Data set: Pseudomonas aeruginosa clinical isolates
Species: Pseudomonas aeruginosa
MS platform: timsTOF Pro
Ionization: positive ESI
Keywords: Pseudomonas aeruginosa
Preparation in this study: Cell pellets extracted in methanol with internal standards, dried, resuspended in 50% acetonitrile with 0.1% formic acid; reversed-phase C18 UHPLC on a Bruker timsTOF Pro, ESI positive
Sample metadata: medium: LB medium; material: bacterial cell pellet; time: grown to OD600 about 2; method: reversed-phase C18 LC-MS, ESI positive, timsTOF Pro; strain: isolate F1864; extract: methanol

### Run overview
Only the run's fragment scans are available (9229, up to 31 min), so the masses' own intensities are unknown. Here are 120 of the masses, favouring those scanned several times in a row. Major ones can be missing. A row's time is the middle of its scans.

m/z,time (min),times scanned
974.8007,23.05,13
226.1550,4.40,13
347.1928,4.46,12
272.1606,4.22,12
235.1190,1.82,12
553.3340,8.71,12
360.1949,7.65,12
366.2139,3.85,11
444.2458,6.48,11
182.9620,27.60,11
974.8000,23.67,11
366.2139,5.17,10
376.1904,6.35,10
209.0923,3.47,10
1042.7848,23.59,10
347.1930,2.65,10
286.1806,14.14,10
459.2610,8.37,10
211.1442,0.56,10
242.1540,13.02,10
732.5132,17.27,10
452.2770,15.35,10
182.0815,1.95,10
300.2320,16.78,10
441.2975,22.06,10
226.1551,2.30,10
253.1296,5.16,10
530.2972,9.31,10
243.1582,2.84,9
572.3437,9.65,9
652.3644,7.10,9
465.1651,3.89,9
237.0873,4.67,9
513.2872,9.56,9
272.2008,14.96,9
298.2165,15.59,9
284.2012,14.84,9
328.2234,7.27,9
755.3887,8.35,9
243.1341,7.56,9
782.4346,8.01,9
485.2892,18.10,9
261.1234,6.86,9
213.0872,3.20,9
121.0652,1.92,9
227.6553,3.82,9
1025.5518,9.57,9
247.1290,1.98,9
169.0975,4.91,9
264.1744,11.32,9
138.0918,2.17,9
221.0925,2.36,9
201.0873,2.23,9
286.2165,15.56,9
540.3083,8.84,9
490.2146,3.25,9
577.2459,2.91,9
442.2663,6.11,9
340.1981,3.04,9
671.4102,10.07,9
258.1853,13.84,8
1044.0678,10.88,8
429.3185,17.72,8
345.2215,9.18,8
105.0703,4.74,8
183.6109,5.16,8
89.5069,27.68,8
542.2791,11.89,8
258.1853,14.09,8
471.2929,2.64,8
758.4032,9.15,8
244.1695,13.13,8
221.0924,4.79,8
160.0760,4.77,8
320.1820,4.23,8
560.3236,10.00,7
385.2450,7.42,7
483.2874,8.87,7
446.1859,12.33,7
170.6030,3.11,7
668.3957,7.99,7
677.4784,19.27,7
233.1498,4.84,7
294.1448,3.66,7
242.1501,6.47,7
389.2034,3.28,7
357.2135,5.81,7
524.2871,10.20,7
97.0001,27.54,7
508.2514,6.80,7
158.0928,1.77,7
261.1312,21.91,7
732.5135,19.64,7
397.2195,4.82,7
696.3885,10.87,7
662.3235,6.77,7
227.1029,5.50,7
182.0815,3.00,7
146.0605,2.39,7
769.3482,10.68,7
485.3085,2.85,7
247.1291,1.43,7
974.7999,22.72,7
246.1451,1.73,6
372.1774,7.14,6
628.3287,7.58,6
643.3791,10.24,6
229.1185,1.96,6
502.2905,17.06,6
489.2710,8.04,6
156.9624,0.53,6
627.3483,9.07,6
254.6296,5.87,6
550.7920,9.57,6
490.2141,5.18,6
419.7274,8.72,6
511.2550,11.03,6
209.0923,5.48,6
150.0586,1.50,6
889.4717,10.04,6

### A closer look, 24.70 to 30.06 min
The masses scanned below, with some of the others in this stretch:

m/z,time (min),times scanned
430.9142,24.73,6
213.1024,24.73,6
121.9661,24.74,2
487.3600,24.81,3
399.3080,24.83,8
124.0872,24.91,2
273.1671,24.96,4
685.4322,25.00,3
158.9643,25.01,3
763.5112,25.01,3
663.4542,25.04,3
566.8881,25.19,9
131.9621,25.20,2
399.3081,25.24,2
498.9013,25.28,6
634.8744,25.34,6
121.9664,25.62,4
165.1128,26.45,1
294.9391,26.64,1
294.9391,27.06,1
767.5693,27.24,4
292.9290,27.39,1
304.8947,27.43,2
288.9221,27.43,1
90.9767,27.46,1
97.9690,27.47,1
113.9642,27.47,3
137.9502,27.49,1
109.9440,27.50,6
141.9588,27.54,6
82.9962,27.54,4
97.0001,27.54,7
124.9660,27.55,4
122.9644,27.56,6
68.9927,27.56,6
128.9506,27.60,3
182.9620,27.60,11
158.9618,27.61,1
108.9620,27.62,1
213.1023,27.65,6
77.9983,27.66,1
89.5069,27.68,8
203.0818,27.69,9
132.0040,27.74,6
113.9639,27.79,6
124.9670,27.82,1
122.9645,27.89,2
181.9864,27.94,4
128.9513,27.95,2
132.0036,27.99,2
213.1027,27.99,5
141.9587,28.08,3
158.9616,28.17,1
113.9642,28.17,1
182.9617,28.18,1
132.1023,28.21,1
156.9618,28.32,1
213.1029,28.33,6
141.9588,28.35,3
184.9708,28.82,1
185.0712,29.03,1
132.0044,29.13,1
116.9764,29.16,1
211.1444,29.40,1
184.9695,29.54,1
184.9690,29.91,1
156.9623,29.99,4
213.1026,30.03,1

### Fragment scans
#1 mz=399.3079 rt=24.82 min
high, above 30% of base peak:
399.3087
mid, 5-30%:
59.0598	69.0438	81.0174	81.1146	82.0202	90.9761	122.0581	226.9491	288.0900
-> Small ions: 59.0598 C2H7N2+. Formula: undetermined. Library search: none.

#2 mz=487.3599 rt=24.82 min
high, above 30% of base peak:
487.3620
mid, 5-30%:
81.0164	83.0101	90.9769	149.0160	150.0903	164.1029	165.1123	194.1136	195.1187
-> Formula: undetermined. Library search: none.

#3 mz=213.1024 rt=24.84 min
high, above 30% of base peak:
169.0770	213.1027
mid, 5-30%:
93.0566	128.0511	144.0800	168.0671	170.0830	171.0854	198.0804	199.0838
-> Composition C13H13N2O+; not identified further. A better scan would help confirm this.

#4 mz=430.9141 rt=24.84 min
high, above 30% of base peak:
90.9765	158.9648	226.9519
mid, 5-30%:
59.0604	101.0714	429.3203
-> Likely salt cluster ion.

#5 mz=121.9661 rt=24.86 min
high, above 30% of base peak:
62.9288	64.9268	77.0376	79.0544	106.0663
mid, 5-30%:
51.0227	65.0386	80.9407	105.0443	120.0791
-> Likely inorganic or metal-containing ion. A better scan would help confirm this.

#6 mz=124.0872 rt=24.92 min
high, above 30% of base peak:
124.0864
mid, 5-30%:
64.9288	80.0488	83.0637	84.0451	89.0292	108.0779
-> Composition C6H10N3+; not identified further. A better scan would help confirm this.

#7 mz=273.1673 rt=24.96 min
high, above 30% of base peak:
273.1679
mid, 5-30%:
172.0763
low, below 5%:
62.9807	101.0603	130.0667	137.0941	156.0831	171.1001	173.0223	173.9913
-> Formula: undetermined. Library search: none.

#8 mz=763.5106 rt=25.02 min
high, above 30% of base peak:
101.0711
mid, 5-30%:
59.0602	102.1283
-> Small ions: 102.1283 C6H16N+, 101.0711 C4H9N2O+, 59.0602 C2H7N2+. Formula: undetermined. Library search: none.

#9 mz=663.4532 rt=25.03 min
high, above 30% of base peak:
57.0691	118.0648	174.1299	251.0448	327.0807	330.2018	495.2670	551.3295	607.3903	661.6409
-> Neutral losses: C4H8 to 607.3903. Small ions: 118.0648 C8H8N+. Formula: undetermined. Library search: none.

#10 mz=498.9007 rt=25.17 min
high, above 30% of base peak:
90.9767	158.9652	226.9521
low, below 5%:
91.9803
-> Likely salt cluster ion.

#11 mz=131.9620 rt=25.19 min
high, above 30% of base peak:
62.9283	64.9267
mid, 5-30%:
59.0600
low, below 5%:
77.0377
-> Likely inorganic or metal-containing ion.

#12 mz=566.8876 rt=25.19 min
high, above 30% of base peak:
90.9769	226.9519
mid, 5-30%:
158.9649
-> Likely salt cluster ion.

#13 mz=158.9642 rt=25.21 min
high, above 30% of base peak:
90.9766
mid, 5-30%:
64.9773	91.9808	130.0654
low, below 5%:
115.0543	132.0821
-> Likely salt cluster ion.

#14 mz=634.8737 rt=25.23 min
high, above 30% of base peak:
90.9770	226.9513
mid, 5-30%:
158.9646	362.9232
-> Likely salt cluster ion.

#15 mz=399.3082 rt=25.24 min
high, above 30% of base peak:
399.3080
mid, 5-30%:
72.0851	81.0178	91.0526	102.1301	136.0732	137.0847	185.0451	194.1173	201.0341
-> Formula: undetermined. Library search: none.

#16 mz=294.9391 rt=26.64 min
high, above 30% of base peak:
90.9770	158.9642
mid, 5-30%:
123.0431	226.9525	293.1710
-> Likely salt cluster ion.

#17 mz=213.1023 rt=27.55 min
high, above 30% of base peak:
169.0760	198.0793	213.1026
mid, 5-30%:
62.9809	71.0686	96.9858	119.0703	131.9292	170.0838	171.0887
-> Likely formula C13H12N2O ([M+H]+, ion C13H13N2O+).
Ranked candidates for C13H12N2O [M+H]+:
Harmine, COc1ccc2c(c1)[nH]c1c(C)nccc12 43%
6-Methoxyharman, COc1ccc2[nH]c3c(C)nccc3c2c1 16%
7-methoxy-4-methyl-5H-pyrido[4,3-b]indole, COc1ccc2c(c1)[nH]c1c(C)cncc12 3%
none of these 38%
Fragment ions:
169.0760 = C11H9N2+ loss of C2H4O
170.0838 = C11H10N2+•
198.0793 = C12H10N2O+•
213.1026 = C13H13N2O+ precursor

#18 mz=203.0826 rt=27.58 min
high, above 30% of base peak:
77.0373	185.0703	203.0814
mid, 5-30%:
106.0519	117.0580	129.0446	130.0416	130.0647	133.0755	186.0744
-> Vasicinone, O=c1c2ccccc2nc2n1CCC2O or a close isomer (C11H10N2O2, [M+H]+). Class: Diazanaphthalenes.
Ranked candidates for C11H10N2O2 [M+H]+:
Vasicinone, O=c1c2ccccc2nc2n1CCC2O 42%
none of these 58%
Fragment ions:
106.0519 = C6H6N2+•
117.0580 = C8H7N+•
129.0446 = C8H5N2+ loss of C3H6O2
130.0416 = C9H6O+•
130.0647 = C9H8N+ loss of C2H3NO2
133.0755 = C8H9N2+ loss of C3H2O2
185.0703 = C11H9N2O+ loss of H2O
203.0814 = C11H11N2O2+ precursor

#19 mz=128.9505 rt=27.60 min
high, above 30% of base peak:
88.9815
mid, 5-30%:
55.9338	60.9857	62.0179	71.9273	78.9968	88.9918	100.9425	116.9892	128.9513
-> Likely inorganic or metal-containing ion.

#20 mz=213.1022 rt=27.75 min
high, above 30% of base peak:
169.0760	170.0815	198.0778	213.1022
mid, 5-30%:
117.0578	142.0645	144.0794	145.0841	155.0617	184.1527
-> Putatively Harmine (C13H12N2O, [M+H]+): COc1ccc2c(c1)[nH]c1c(C)nccc12. Class: Alkaloids and derivatives > Harmala alkaloids.
Fragment ions:
142.0645 = C10H8N+ loss of C3H5NO
169.0760 = C11H9N2+ loss of C2H4O
213.1022 = C13H13N2O+ precursor

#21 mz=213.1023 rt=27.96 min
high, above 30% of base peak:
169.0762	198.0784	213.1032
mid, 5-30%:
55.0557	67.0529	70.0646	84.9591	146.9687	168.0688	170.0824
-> Likely formula C13H12N2O ([M+H]+, ion C13H13N2O+).
Ranked candidates for C13H12N2O [M+H]+:
6-Methoxyharman, COc1ccc2[nH]c3c(C)nccc3c2c1 24%
Harmine, COc1ccc2c(c1)[nH]c1c(C)nccc12 17%
4-Methoxy-1-methyl-9h-pyrido[3,4-b]indole, COc1cnc(C)c2[nH]c3ccccc3c12 8%
7-methoxy-1-methyl-5H-pyrido[4,3-b]indole, COc1ccc2c(c1)[nH]c1ccnc(C)c12 3%
none of these 48%
Fragment ions:
70.0646 = C4H8N+
168.0688 = C11H8N2+•
169.0762 = C11H9N2+ loss of C2H4O
198.0784 = C12H10N2O+•
213.1032 = C13H13N2O+ precursor

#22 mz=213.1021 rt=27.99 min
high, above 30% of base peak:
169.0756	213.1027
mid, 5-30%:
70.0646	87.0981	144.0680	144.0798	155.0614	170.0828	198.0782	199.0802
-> Formula C13H12N2O, ion [M+H]+. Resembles Harmine (COc1ccc2c(c1)[nH]c1c(C)nccc12) but not peak for peak; possibly an isomer. Class: Alkaloids and derivatives / Harmala alkaloids.
Fragment ions:
155.0614 = C10H7N2+ loss of C3H6O
169.0756 = C11H9N2+ loss of C2H4O
198.0782 = C12H10N2O+•
213.1027 = C13H13N2O+ precursor

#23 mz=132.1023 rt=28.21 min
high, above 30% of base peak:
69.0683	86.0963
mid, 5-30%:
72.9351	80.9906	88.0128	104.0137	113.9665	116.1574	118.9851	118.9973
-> Likely formula C6H13NO2 ([M+H]+, ion C6H14NO2+). Class: Carboxylic acids and derivatives.
Ranked candidates for C6H13NO2 [M+H]+:
Leucine, CC(C)CC(N)C(=O)O 6%
Norleucine, CCCCC(N)C(=O)O 6%
Isoleucine, CCC(C)C(N)C(=O)O 5%
none of these 83%
Fragment ions:
86.0963 = C5H12N+ loss of CH2O2

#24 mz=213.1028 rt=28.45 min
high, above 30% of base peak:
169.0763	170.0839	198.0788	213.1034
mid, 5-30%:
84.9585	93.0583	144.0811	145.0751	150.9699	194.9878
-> Likely formula C13H12N2O ([M+H]+, ion C13H13N2O+).
Ranked candidates for C13H12N2O [M+H]+:
Harmine, COc1ccc2c(c1)[nH]c1c(C)nccc12 34%
6-Methoxyharman, COc1ccc2[nH]c3c(C)nccc3c2c1 7%
none of these 59%
Fragment ions:
93.0583 = C6H7N+•
144.0811 = C10H10N+ loss of C3H3NO
169.0763 = C11H9N2+ loss of C2H4O
170.0839 = C11H10N2+•
198.0788 = C12H10N2O+•
213.1034 = C13H13N2O+ precursor

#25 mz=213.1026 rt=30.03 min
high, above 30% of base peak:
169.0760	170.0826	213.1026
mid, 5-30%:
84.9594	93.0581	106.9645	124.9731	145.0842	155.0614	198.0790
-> Tentatively Harmine, COc1ccc2c(c1)[nH]c1c(C)nccc12 or a related isomer (C13H12N2O, [M+H]+).

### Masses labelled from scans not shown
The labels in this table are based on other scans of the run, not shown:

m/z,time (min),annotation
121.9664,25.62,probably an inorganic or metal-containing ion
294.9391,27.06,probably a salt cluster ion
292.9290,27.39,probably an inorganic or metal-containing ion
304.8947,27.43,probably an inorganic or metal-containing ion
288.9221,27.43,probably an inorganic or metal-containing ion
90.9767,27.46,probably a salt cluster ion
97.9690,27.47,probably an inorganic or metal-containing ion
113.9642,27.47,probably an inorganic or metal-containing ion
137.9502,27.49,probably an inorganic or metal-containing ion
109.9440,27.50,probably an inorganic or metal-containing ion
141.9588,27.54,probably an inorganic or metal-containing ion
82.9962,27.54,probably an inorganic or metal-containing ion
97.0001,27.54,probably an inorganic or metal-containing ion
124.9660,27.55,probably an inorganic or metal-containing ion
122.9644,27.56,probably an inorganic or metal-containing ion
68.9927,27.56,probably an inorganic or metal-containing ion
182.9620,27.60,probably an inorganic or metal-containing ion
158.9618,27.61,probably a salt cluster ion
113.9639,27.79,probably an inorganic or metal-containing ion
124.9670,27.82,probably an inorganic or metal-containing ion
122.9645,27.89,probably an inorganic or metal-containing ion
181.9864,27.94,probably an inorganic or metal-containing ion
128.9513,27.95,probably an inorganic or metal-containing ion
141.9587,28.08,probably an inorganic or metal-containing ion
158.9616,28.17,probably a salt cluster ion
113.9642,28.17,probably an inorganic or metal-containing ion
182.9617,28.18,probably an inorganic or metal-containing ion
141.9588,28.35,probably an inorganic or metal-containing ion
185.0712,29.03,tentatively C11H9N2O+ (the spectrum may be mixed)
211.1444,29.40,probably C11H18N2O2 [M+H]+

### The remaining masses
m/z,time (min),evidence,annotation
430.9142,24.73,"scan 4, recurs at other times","probably a salt cluster ion (perhaps background, or a peak's tail)"
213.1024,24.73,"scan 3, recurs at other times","probably C13H13N2O+ (perhaps background, or a peak's tail)"
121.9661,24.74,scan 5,probably an inorganic or metal-containing ion
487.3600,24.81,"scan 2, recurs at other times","no label (perhaps background, or a peak's tail)"
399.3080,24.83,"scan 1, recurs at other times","no label (perhaps background, or a peak's tail)"
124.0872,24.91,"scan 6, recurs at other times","probably C6H10N3+ (perhaps background, or a peak's tail)"
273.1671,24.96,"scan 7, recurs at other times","no label (perhaps background, or a peak's tail)"
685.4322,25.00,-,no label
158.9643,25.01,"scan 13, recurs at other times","probably a salt cluster ion (perhaps background, or a peak's tail)"
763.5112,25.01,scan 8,no label
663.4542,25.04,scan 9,no label
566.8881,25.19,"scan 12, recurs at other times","probably a salt cluster ion (perhaps background, or a peak's tail)"
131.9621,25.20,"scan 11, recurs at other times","probably an inorganic or metal-containing ion (perhaps background, or a peak's tail)"
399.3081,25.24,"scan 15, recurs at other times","no label (perhaps background, or a peak's tail)"
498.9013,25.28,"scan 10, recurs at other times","probably a salt cluster ion (perhaps background, or a peak's tail)"
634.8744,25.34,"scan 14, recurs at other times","probably a salt cluster ion (perhaps background, or a peak's tail)"
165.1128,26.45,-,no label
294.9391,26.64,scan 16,probably a salt cluster ion
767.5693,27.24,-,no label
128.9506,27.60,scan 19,probably an inorganic or metal-containing ion
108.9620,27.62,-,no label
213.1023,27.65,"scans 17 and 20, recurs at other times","putatively Harmine, C13H12N2O [M+H]+ (perhaps background, or a peak's tail)"
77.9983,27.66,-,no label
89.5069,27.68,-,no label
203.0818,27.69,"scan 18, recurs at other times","Vasicinone or an isomer, C11H10N2O2 [M+H]+ (perhaps background, or a peak's tail)"
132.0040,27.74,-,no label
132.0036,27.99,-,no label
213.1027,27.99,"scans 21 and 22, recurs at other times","tentatively Harmine or an isomer, C13H12N2O [M+H]+ (perhaps background, or a peak's tail)"
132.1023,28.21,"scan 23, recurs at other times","probably C6H13NO2 [M+H]+ (perhaps background, or a peak's tail)"
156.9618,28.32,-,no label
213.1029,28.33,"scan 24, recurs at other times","probably C13H12N2O [M+H]+ (perhaps background, or a peak's tail)"
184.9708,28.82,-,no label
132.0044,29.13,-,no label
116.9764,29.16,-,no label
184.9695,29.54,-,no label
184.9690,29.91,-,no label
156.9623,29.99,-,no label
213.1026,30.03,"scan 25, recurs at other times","tentatively Harmine or an isomer, C13H12N2O [M+H]+ (perhaps background, or a peak's tail)"